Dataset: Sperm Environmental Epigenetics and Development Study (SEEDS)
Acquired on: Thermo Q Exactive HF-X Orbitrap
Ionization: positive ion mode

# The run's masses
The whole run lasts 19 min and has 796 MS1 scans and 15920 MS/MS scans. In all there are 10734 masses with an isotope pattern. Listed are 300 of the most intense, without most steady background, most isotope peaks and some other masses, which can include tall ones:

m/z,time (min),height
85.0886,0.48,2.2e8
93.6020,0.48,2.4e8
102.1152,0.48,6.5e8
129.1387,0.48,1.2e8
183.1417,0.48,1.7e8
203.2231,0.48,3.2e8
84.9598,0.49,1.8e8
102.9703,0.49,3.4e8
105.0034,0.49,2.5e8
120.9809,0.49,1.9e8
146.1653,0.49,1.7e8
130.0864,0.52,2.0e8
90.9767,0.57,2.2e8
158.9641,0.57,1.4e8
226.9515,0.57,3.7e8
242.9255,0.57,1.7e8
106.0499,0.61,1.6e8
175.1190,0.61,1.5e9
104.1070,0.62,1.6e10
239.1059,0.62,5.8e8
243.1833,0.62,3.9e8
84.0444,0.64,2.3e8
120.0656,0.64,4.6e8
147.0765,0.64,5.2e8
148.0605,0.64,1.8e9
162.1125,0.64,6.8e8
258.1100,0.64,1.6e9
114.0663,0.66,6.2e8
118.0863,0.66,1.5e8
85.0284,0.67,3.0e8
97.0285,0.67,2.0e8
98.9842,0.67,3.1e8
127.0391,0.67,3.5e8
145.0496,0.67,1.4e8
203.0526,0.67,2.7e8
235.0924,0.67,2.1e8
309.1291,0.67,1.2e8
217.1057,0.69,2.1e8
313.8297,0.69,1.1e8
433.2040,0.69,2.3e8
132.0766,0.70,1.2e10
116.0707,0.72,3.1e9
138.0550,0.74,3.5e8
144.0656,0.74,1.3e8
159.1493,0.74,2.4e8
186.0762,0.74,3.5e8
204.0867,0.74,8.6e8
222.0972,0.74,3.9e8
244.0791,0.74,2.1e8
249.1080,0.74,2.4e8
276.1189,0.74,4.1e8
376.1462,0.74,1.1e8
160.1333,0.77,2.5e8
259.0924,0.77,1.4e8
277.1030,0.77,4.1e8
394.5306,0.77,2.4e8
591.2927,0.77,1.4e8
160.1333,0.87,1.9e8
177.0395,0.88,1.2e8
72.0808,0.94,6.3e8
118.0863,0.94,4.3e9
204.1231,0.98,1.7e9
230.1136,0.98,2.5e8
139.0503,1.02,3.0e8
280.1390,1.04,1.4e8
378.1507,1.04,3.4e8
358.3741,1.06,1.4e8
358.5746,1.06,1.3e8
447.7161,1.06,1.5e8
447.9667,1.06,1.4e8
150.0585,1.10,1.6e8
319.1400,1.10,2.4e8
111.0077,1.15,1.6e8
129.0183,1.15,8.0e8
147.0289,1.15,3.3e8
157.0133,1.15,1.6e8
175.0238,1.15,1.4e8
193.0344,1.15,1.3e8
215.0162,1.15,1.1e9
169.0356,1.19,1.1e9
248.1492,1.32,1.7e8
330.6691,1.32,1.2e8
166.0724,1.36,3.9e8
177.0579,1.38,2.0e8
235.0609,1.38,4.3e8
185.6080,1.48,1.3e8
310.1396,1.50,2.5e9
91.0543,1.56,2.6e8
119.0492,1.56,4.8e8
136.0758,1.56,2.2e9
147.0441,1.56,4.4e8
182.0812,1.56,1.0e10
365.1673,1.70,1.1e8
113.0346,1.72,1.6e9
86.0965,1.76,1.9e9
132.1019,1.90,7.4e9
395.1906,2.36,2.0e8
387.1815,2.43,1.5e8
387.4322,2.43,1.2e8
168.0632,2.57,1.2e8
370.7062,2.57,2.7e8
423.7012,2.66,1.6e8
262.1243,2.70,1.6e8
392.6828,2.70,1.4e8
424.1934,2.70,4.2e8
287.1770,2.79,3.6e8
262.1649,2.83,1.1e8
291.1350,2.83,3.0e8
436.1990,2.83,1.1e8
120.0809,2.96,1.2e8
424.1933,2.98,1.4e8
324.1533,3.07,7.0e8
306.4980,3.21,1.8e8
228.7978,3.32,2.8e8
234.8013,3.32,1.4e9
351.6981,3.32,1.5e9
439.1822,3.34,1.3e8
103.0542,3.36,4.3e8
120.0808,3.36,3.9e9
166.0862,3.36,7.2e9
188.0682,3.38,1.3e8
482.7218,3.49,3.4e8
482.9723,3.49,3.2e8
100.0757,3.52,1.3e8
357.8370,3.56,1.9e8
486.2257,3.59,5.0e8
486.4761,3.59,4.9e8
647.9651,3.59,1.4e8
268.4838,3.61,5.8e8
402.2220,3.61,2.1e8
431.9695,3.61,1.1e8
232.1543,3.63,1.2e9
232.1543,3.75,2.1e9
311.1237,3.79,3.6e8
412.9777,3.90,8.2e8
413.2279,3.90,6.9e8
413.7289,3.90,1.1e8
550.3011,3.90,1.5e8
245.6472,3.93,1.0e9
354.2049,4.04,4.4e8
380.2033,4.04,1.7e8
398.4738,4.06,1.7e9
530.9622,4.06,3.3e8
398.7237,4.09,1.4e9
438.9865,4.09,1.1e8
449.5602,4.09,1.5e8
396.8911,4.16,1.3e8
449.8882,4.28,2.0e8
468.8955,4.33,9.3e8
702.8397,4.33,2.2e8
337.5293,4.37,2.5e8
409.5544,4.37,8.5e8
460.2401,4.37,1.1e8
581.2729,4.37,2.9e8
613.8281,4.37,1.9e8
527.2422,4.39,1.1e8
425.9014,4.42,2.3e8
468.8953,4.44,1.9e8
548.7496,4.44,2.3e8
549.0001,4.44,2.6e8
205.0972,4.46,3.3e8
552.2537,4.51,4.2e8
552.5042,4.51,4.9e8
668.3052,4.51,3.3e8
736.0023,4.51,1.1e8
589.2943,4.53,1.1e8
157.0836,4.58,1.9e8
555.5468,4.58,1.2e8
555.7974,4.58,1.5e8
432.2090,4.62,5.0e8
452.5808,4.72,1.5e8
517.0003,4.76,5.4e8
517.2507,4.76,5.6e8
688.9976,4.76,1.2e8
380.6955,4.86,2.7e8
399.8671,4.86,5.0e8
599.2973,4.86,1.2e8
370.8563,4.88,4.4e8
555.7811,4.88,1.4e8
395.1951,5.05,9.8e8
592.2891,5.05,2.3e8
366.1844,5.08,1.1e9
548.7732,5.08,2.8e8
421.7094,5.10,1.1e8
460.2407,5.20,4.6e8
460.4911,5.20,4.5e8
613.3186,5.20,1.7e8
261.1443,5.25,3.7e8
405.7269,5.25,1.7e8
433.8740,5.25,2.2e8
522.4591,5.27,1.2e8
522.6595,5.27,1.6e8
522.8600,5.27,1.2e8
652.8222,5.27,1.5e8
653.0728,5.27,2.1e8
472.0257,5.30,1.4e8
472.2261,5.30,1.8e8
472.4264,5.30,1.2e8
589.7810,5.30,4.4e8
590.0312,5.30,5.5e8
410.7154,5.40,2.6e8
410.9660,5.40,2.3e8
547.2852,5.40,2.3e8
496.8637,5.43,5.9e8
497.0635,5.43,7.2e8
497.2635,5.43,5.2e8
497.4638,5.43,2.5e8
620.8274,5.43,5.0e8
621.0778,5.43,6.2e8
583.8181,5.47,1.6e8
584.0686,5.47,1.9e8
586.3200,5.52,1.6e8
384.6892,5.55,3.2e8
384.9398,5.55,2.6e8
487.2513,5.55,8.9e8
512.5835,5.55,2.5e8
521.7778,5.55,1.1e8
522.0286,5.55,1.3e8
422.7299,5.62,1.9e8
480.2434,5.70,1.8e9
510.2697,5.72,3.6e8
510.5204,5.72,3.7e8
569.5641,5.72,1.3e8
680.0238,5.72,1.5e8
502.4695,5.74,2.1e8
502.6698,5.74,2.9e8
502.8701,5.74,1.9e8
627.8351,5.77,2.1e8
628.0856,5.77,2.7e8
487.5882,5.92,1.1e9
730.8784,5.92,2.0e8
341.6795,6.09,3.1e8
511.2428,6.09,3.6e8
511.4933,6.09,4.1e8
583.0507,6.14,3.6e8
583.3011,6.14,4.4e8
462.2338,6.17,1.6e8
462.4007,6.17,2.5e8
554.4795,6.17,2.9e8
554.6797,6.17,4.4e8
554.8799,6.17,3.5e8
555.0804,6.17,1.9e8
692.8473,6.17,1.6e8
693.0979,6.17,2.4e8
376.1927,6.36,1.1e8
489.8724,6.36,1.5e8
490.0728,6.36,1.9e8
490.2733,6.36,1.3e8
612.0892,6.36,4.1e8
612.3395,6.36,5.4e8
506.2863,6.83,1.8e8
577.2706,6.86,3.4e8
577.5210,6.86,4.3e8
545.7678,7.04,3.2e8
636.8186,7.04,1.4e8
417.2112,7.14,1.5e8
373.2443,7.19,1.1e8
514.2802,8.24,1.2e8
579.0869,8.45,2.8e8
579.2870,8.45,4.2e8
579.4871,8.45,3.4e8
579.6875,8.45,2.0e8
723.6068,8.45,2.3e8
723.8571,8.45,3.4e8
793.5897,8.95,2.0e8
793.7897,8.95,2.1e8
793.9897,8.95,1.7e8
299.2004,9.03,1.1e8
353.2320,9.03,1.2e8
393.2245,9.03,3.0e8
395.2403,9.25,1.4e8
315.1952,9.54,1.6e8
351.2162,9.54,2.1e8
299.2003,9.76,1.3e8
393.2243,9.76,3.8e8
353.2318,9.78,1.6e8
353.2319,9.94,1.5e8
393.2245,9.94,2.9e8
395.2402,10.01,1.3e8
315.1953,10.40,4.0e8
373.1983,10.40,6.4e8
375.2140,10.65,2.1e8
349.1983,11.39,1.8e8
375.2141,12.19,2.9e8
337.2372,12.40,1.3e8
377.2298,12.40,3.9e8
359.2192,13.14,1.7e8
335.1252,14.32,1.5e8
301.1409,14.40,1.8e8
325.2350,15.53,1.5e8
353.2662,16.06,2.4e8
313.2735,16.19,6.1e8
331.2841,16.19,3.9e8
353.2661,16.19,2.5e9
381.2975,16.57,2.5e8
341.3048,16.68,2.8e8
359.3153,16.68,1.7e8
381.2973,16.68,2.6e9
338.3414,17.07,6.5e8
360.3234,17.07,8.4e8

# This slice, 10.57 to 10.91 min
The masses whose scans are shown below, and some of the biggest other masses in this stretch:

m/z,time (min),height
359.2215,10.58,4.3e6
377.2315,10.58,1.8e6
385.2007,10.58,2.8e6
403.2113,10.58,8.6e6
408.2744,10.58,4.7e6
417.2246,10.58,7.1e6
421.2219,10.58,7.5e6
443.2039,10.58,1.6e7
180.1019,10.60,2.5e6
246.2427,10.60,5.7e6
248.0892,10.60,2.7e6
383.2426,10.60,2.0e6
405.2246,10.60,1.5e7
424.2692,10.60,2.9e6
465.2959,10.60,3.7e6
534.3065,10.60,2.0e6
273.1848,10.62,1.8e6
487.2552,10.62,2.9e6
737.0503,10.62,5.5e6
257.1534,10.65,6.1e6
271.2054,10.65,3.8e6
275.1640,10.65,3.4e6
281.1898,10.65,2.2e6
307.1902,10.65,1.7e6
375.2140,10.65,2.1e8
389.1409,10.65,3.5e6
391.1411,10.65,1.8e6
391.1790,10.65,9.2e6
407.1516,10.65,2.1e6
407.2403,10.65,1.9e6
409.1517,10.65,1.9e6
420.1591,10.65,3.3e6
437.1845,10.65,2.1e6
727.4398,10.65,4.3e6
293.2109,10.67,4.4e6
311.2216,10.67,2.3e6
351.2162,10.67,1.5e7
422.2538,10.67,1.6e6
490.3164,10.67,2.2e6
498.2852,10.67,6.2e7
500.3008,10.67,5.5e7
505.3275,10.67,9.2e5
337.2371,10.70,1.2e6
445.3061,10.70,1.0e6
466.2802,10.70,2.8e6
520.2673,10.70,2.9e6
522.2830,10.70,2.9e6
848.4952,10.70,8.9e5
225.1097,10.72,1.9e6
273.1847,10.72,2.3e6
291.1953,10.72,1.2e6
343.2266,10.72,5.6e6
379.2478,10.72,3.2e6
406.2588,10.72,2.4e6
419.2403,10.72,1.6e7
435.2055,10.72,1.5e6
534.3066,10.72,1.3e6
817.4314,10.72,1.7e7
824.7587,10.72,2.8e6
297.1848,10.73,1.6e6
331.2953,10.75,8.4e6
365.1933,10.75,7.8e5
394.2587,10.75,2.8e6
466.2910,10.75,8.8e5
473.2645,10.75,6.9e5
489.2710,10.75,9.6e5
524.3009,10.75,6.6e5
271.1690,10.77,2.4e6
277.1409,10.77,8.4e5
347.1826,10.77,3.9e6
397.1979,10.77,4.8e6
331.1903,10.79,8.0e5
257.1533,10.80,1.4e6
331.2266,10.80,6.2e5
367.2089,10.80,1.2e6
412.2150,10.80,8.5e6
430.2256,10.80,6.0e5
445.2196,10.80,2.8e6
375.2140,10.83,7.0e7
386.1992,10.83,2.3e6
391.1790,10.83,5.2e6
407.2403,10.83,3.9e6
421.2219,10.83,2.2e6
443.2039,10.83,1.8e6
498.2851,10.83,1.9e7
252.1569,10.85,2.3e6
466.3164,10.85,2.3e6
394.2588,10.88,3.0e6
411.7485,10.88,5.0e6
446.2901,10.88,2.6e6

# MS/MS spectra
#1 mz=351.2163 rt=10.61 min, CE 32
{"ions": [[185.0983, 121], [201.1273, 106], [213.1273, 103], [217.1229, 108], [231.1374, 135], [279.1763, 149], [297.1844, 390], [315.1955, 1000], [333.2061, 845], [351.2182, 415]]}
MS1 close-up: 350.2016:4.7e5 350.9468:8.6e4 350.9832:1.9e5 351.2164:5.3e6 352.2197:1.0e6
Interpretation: C20H31O5+; most likely C20H30O5 as [M+H]+. No structure assigned.
Peaks: 201.1273: C14H17O+ | 217.1229: C14H17O2+ | 231.1374: C15H19O2+ | 297.1844: C20H25O2+ loss of 3 H2O | 315.1955: C20H27O3+ loss of 2 H2O | 333.2061: C20H29O4+ loss of H2O | 351.2182: C20H31O5+ precursor

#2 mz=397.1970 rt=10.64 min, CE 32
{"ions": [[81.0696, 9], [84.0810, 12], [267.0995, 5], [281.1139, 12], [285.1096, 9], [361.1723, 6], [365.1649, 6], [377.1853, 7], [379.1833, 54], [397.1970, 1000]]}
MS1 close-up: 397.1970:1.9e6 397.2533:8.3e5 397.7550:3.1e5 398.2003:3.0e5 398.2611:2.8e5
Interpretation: Low-mass fragments fit 84.0810 C5H10N+, 81.0696 C6H9+.

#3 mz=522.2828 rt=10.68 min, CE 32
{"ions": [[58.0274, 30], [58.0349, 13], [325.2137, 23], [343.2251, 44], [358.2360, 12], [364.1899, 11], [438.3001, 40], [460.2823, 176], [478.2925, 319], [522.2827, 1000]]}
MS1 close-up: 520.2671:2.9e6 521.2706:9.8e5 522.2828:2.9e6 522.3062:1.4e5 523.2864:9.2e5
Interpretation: Best ion formula, uncertain: C29H41NNaO6+.
Peaks: 325.2137: C20H30NaO2+ | 343.2251: C20H32NaO3+ | 438.3001: C28H40NO3+ loss of CHNaO3 | 460.2823: C28H39NNaO3+ loss of CH2O3 | 478.2925: C28H41NNaO4+ loss of CO2 | 522.2827: C29H41NNaO6+ precursor

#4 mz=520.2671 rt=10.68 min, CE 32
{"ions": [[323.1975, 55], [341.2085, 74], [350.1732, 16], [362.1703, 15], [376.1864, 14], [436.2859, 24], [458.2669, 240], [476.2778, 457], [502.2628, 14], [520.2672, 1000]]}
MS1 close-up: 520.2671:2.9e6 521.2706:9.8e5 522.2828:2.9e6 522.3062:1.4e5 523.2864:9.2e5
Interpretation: C29H39NNaO6+; most likely C29H39NO6 as [M+Na]+. No structure assigned.
Peaks: 323.1975: C20H28NaO2+ | 341.2085: C20H30NaO3+ | 436.2859: C28H38NO3+ loss of CHNaO3 | 458.2669: C28H37NNaO3+ loss of CH2O3 | 476.2778: C28H39NNaO4+ loss of CO2 | 520.2672: C29H39NNaO6+ precursor

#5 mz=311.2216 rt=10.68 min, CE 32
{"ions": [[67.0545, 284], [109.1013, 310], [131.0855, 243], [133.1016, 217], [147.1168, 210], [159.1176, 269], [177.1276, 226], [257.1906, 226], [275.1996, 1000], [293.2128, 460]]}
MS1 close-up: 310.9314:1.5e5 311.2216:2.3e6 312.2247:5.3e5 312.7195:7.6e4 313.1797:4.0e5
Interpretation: Ion formula C18H31O4+; adduct and structure open.
Peaks: 67.0545: C5H7+ | 109.1013: C8H13+ | 131.0855: C10H11+ | 133.1016: C10H13+ | 147.1168: C11H15+ | 159.1176: C12H15+ | 177.1276: C12H17O+ | 257.1906: C18H25O+ loss of 3 H2O

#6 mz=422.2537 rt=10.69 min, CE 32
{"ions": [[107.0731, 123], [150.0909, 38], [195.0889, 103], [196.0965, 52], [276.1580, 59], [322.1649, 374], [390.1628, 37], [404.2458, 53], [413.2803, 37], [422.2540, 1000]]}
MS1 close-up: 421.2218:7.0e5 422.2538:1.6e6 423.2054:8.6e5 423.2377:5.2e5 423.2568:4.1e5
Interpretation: Best ion formula, uncertain: C23H36NO6+.
Peaks: 107.0731: C7H9N+• | 150.0909: C9H12NO+ | 195.0889: C10H13NO3+• | 196.0965: C10H14NO3+ | 322.1649: C17H24NO5+ | 422.2540: C23H36NO6+ precursor

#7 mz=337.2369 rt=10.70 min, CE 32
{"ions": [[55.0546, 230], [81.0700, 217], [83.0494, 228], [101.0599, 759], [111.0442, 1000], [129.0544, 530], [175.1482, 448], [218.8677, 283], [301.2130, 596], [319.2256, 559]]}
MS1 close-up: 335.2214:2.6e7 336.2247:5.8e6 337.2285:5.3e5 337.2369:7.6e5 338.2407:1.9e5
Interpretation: Neutral losses: H2O to 319.2256. Low-mass fragments fit 129.0544 C6H9O3+, 111.0442 C6H7O2+, 101.0599 C5H9O2+, 83.0494 C5H7O+, 81.0700 C6H9+, 55.0546 C4H7+. The spectrum may be mixed.

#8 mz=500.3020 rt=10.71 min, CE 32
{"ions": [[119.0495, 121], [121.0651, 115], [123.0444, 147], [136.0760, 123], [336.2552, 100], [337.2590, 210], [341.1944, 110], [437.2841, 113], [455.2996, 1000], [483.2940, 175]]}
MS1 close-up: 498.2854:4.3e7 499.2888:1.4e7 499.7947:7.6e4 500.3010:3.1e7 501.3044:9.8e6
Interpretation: Ion formula C29H42NO6+; adduct and structure open. A better scan would help confirm this.

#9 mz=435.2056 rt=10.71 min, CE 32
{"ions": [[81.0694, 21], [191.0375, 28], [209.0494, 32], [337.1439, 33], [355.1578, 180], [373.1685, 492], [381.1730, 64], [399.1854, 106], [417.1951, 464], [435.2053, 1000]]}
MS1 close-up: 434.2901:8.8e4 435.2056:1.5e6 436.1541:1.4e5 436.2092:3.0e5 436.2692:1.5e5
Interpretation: Neutral losses: H2O to 417.1951, 2 H2O to 399.1854. Tentative formulas, best first: C21H31N4O4S+, score 0.23.

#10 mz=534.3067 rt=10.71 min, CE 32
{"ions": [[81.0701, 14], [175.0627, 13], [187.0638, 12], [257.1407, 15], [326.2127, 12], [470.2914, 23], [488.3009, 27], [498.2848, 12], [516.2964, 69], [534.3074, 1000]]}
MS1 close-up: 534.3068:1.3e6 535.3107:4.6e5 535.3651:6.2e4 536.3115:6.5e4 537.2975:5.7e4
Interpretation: Best ion formula, uncertain: C29H44NO8+.
Peaks: 81.0701: C6H9+ | 175.0627: C10H9NO2+• | 187.0638: C11H9NO2+• | 257.1407: C16H19NO2+• | 326.2127: C21H28NO2+ | 470.2914: C28H40NO5+ loss of CH2O2 + H2O | 488.3009: C28H42NO6+ loss of CH2O2 | 498.2848: C29H40NO6+ loss of 2 H2O | 516.2964: C29H42NO7+ loss of H2O | 534.3074: C29H44NO8+ precursor

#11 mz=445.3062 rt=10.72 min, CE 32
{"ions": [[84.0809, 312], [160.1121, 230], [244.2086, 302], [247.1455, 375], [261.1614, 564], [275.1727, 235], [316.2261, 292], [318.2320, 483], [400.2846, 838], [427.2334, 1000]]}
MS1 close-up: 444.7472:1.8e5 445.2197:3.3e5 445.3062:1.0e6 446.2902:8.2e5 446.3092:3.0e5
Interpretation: Neutral losses: CH3NO to 400.2846. Low-mass fragments fit 160.1121 C11H14N+, 84.0809 C5H10N+.

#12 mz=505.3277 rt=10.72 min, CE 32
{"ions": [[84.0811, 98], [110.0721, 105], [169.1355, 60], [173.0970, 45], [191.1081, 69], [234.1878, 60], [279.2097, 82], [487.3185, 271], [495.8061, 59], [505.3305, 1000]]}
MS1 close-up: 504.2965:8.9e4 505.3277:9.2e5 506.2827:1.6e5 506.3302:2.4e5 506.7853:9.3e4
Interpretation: Best ion formula, uncertain: C28H45N2O6+. Another ion of the same compound would help confirm this.
Peaks: 84.0811: C5H10N+ | 173.0970: C12H13O+ | 487.3185: C28H43N2O5+ loss of H2O | 505.3305: C28H45N2O6+ precursor

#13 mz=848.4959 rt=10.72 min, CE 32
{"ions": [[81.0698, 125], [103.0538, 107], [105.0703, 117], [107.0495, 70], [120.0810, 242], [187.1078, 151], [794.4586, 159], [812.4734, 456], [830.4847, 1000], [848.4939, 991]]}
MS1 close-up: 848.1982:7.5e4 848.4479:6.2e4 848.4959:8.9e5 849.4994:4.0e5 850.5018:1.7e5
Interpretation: Neutral losses: H2O to 830.4847, 2 H2O to 812.4734. Low-mass fragments fit 120.0810 C8H10N+, 107.0495 C7H7O+, 105.0703 C8H9+, 103.0538 C8H7+, 81.0698 C6H9+.

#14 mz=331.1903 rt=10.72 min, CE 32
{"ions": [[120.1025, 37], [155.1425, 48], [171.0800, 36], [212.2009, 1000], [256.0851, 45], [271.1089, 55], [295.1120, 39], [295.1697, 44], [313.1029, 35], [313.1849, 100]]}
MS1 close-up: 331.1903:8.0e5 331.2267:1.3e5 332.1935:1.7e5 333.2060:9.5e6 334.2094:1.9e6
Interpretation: Ion formula C20H27O4+; adduct and structure open. A better scan would help confirm this. Much of the strong signal is not assigned to this ion.

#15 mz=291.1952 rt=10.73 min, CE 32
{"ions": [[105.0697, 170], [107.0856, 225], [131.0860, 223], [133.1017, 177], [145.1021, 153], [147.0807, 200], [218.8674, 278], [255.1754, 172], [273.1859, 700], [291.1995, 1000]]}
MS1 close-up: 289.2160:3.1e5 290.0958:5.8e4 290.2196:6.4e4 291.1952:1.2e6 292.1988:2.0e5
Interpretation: Neutral losses: H2O to 273.1859, 2 H2O to 255.1754. Low-mass fragments fit 133.1017 C10H13+, 131.0860 C10H11+, 107.0856 C8H11+, 105.0697 C8H9+.

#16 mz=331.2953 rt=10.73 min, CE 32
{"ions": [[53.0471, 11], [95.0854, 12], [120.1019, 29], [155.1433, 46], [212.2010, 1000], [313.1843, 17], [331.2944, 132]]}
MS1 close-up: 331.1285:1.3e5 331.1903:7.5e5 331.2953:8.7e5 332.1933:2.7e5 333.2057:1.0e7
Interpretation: [M]+ of C18H39N2O3; best candidate, uncertain: CCCCCCCCCC(=O)NCCC[N+](C)(C)CC(O)CO. The spectrum may be mixed.
Candidates for C18H39N2O3 [M]+, with the chance of each: CCCCCCCCCC(=O)NCCC[N+](C)(C)CC(O)CO, p=50% | other, p=50%
Peaks: 155.1433: C10H19O+ | 212.2010: C13H26NO+ | 331.2944: C18H39N2O3+ precursor

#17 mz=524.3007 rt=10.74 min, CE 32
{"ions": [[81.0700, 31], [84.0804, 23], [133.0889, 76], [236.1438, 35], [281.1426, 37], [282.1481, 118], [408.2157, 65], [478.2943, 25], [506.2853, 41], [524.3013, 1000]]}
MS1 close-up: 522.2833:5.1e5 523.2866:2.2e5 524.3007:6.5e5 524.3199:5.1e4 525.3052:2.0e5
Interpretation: Neutral losses: CH2O2 to 478.2943. Low-mass fragments fit 84.0804 C5H10N+, 81.0700 C6H9+.

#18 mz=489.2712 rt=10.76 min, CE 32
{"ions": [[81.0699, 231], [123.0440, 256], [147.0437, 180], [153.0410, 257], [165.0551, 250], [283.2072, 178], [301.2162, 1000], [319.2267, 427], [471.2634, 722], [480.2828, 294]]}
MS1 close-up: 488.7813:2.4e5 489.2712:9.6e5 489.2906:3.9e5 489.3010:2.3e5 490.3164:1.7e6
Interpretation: Best ion formula, uncertain: C25H37N4O6+. The call may need more than this one scan. The spectrum may be mixed.
Candidates for C25H36N4O6 [M+H]+, with the chance of each: CC(C)CC(N)C(=O)N1CCCC1C(=O)N1CCCC1C(=O)NC(Cc1ccc(O)cc1)C(=O)O (in silico), p=6% | CCC(C)C(N)C(=O)N1CCCC1C(=O)N1CCCC1C(=O)NC(Cc1ccc(O)cc1)C(=O)O (in silico), p=5% | other, p=89%
Peaks: 81.0699: C6H9+ | 123.0440: C7H7O2+ | 147.0437: C9H7O2+ | 153.0410: C5H5N4O2+ | 165.0551: C9H9O3+ | 301.2162: C20H29O2+ | 319.2267: C20H31O3+

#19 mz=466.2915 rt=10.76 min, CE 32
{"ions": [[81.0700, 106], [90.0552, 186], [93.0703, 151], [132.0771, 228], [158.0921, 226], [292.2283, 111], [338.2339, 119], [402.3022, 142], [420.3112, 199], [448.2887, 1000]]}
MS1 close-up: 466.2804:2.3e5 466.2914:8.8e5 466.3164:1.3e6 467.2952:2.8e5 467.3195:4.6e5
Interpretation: Low-mass fragments fit 158.0921 C6H12N3O2+, 93.0703 C7H9+, 90.0552 C3H8NO2+, 81.0700 C6H9+. The spectrum may be mixed.

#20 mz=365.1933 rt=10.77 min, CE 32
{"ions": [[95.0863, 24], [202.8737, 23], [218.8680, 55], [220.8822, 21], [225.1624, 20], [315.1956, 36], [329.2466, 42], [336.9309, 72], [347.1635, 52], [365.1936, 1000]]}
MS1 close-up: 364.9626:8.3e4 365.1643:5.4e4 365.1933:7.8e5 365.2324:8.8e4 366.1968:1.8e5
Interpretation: Best ion formula, uncertain: C18H30NaO6+. Another ion of the same compound would help confirm this.

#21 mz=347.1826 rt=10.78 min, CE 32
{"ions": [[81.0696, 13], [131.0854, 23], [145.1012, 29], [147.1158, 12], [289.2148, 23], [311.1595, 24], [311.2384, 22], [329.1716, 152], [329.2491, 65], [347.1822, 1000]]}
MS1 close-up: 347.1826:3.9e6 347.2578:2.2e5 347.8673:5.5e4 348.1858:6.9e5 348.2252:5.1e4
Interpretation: C18H28NaO5+; most likely C18H28O5 as [M+Na]+. No structure assigned.
Peaks: 81.0696: C6H9+ | 131.0854: C10H11+ | 145.1012: C11H13+ | 329.1716: C18H26NaO4+ loss of H2O | 347.1822: C18H28NaO5+ precursor

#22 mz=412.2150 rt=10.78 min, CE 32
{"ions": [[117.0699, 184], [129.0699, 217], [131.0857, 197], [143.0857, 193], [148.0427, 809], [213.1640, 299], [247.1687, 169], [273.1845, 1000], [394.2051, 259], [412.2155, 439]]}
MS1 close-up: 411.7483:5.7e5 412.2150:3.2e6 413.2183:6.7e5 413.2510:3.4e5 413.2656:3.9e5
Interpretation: Ion formula C21H34NO5S+; adduct and structure open.
Peaks: 117.0699: C9H9+ | 129.0699: C10H9+ | 131.0857: C10H11+ | 143.0857: C11H11+ | 148.0427: C5H10NO2S+ | 213.1640: C16H21+ | 247.1687: C16H23O2+ | 273.1845: C18H25O2+ | 394.2051: C21H32NO4S+ loss of H2O | 412.2155: C21H34NO5S+ precursor

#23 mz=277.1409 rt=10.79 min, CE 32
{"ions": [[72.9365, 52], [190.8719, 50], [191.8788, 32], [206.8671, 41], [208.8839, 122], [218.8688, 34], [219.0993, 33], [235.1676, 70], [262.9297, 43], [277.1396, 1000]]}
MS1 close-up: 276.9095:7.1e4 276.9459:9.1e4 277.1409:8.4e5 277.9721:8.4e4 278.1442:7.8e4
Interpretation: Reads as inorganic or metal-containing ion.

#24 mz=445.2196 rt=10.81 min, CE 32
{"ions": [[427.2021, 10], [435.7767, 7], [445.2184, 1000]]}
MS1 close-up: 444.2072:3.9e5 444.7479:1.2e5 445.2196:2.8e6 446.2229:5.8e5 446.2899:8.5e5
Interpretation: Best ion formula, uncertain: C23H34NaO7+. Another ion of the same compound would help confirm this.

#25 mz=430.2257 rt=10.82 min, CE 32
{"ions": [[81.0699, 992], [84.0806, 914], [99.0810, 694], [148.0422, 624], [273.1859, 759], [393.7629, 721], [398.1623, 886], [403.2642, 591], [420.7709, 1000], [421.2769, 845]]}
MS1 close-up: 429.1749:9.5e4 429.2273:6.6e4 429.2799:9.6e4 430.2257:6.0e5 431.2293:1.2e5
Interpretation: Best ion formula, uncertain: C21H36NO6S+. Another ion of the same compound would help confirm this.

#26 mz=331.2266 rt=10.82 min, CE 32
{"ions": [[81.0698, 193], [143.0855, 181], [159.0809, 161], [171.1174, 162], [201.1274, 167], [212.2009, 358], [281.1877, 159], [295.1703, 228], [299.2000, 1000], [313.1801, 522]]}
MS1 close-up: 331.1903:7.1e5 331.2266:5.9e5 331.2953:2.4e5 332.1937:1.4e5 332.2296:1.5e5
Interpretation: Ion formula C21H31O3+; adduct and structure open.
Peaks: 81.0698: C6H9+ | 143.0855: C11H11+ | 159.0809: C11H11O+ | 171.1174: C13H15+ | 201.1274: C14H17O+ | 299.2000: C20H27O2+ loss of CH4O

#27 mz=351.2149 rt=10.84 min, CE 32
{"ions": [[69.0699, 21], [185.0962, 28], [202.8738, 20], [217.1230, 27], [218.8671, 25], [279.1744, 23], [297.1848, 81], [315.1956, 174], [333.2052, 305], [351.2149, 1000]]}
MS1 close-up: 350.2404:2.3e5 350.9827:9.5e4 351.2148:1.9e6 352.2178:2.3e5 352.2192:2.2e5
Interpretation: C20H31O5+; most likely C20H30O5 as [M+H]+. No structure assigned.
Candidates for C20H30O5 [M+H]+, with the chance of each: 19-hydroxy-PGB2, CC(O)CCCC(O)C=CC1=C(CC=CCCCC(=O)O)C(=O)CC1, p=12% | other, p=88%
Peaks: 69.0699: C5H9+ | 185.0962: C13H13O+ | 217.1230: C14H17O2+ | 279.1744: C20H23O+ | 297.1848: C20H25O2+ loss of 3 H2O | 315.1956: C20H27O3+ loss of 2 H2O | 333.2052: C20H29O4+ loss of H2O | 351.2149: C20H31O5+ precursor

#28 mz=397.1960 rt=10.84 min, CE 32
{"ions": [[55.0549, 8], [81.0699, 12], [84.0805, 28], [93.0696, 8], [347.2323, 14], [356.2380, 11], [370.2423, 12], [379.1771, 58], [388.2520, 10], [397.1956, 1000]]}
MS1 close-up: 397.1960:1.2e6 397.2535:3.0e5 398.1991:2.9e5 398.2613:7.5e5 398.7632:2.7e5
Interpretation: Low-mass fragments fit 93.0696 C7H9+, 84.0805 C5H10N+, 81.0699 C6H9+, 55.0549 C4H7+.

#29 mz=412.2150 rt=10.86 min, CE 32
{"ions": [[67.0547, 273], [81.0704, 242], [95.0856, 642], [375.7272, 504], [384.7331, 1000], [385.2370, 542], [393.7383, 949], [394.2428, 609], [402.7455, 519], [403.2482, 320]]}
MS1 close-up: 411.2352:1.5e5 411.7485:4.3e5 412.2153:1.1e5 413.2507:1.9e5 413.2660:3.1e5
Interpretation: Low-mass fragments fit 95.0856 C7H11+, 81.0704 C6H9+, 67.0547 C5H7+. The spectrum may be mixed.

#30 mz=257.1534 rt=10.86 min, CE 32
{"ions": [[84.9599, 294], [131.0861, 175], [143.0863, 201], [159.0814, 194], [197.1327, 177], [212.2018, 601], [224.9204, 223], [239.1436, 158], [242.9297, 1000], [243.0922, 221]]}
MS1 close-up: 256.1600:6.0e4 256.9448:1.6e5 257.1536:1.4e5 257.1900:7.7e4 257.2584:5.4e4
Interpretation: Low-mass fragments fit 131.0861 C10H11+. The spectrum may be mixed.

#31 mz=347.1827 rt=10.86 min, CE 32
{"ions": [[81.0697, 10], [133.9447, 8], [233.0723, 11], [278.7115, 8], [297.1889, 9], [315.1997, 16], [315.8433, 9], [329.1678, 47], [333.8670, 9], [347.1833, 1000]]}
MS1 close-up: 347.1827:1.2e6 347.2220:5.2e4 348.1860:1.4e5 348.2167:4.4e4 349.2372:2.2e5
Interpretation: Best ion formula, uncertain: C18H28NaO5+. A better scan would help confirm this.

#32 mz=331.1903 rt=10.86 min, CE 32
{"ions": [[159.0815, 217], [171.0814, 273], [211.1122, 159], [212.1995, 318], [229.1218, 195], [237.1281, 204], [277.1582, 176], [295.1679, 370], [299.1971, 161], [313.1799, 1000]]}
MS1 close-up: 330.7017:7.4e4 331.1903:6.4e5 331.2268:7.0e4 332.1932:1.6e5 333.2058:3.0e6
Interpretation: Ion formula C20H27O4+; adduct and structure open.
Peaks: 159.0815: C11H11O+ | 171.0814: C12H11O+ | 211.1122: C15H15O+ | 229.1218: C15H17O2+ | 237.1281: C17H17O+ | 277.1582: C20H21O+ loss of 3 H2O | 313.1799: C20H25O3+ loss of H2O

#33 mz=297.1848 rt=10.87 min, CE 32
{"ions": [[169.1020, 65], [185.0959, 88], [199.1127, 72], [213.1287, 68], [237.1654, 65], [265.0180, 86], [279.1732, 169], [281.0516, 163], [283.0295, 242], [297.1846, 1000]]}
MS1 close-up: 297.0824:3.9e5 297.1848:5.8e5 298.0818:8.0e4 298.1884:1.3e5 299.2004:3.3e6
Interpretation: Best ion formula, uncertain: C20H25O2+. A better scan would help confirm this. The spectrum may be mixed.

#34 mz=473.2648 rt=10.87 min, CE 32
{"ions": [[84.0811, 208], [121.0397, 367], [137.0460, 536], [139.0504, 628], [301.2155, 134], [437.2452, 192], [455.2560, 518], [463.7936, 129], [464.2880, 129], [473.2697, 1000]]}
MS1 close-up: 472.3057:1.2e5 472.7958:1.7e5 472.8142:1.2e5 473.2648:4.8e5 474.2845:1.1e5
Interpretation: Neutral losses: 2 H2O to 437.2452. Low-mass fragments fit 139.0504 C6H7N2O2+, 137.0460 C5H5N4O+, 84.0811 C5H10N+. The spectrum may be mixed.

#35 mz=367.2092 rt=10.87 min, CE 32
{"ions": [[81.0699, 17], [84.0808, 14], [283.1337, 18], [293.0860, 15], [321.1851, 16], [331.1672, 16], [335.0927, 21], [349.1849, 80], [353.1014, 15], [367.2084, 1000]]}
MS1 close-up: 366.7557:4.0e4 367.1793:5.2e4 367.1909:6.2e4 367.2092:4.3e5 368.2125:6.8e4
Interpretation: Low-mass fragments fit 84.0808 C5H10N+, 81.0699 C6H9+.

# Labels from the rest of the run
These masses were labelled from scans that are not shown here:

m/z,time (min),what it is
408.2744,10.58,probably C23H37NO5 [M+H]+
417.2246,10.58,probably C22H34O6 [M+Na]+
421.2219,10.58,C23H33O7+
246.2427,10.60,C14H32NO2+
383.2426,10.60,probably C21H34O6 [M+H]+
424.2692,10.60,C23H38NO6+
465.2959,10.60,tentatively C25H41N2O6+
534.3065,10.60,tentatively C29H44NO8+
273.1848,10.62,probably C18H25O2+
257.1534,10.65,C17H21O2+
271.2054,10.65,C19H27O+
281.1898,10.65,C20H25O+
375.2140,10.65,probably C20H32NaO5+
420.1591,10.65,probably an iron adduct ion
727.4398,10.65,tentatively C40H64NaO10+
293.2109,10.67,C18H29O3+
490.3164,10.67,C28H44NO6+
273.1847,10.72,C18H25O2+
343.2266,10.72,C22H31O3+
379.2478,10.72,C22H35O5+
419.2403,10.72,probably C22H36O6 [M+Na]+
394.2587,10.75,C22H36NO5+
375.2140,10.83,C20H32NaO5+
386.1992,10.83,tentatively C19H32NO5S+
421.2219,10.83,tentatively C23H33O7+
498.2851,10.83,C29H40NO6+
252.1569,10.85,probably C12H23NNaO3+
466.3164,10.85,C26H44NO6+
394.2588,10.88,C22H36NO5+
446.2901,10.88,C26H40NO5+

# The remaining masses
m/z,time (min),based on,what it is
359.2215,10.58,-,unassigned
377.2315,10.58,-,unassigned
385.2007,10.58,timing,probably [M+H-2H2O]+ of the molecule that gives 421.2219 (C23H32O7)
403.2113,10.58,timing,probably [M+H-H2O]+ of the molecule that gives 421.2219 (C23H32O7)
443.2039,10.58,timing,probably [M+Na]+ of the molecule that gives 421.2219 (C23H32O7)
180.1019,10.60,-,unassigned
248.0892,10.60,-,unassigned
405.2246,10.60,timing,probably [M+Na]+ of the molecule that gives 383.2426 (C21H34O6)
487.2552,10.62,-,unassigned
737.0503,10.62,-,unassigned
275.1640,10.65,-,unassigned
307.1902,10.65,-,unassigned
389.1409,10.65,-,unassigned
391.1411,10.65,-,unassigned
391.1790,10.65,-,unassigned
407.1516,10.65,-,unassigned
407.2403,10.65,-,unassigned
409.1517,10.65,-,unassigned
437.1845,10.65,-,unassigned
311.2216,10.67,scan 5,C18H31O4+
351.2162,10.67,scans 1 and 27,probably C20H30O5 [M+H]+
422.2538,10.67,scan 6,tentatively C23H36NO6+
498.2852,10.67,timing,probably [M+H]+ of the molecule that gives 520.2673 (C29H39NO6)
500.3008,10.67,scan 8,probably C29H42NO6+
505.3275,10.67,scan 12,tentatively C28H45N2O6+
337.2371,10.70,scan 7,unassigned
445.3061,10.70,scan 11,unassigned
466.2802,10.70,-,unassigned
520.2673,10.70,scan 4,probably C29H39NO6 [M+Na]+
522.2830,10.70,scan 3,tentatively C29H41NNaO6+
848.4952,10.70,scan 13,unassigned
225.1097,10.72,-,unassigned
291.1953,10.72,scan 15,unassigned
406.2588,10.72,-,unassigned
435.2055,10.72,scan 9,unassigned
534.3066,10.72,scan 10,tentatively C29H44NO8+
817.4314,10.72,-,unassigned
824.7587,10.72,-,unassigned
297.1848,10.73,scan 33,tentatively C20H25O2+ (the spectrum may be mixed)
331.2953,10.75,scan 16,"tentatively CCCCCCCCCC(=O)NCCC[N+](C)(C)CC(O)CO, C18H39N2O3 [M]+ (the spectrum may be mixed), usually a lab contaminant"
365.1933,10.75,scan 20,tentatively C18H30NaO6+
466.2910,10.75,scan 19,unassigned
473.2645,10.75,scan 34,unassigned
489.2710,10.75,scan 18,tentatively C25H37N4O6+ (the spectrum may be mixed)
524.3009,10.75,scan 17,unassigned
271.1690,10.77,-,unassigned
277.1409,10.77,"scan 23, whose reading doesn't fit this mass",unassigned
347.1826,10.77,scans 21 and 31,probably C18H28O5 [M+Na]+
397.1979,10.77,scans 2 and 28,unassigned
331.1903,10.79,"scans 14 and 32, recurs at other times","probably C20H27O4+ (the spectrum may be mixed) (perhaps background, or a peak's tail)"
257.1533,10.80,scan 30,unassigned
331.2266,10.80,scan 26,C21H31O3+
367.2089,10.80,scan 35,unassigned
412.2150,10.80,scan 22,C21H34NO5S+
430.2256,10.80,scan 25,tentatively C21H36NO6S+
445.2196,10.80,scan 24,tentatively C23H34NaO7+
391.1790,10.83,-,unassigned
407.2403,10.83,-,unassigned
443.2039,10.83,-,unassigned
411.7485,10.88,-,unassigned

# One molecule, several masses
- At 10.58 min, 4 masses probably come from one molecule, C23H32O7: 421.2219 [M+H]+, 443.2039 [M+Na]+, 403.2113 [M+H-H2O]+ and 385.2007 [M+H-2H2O]+.
- At 10.60 min, 2 masses probably come from one molecule, C21H34O6: 383.2426 [M+H]+ and 405.2246 [M+Na]+.
- At 10.70 min, 2 masses probably come from one molecule, C29H39NO6: 520.2673 [M+Na]+ and 498.2852 [M+H]+.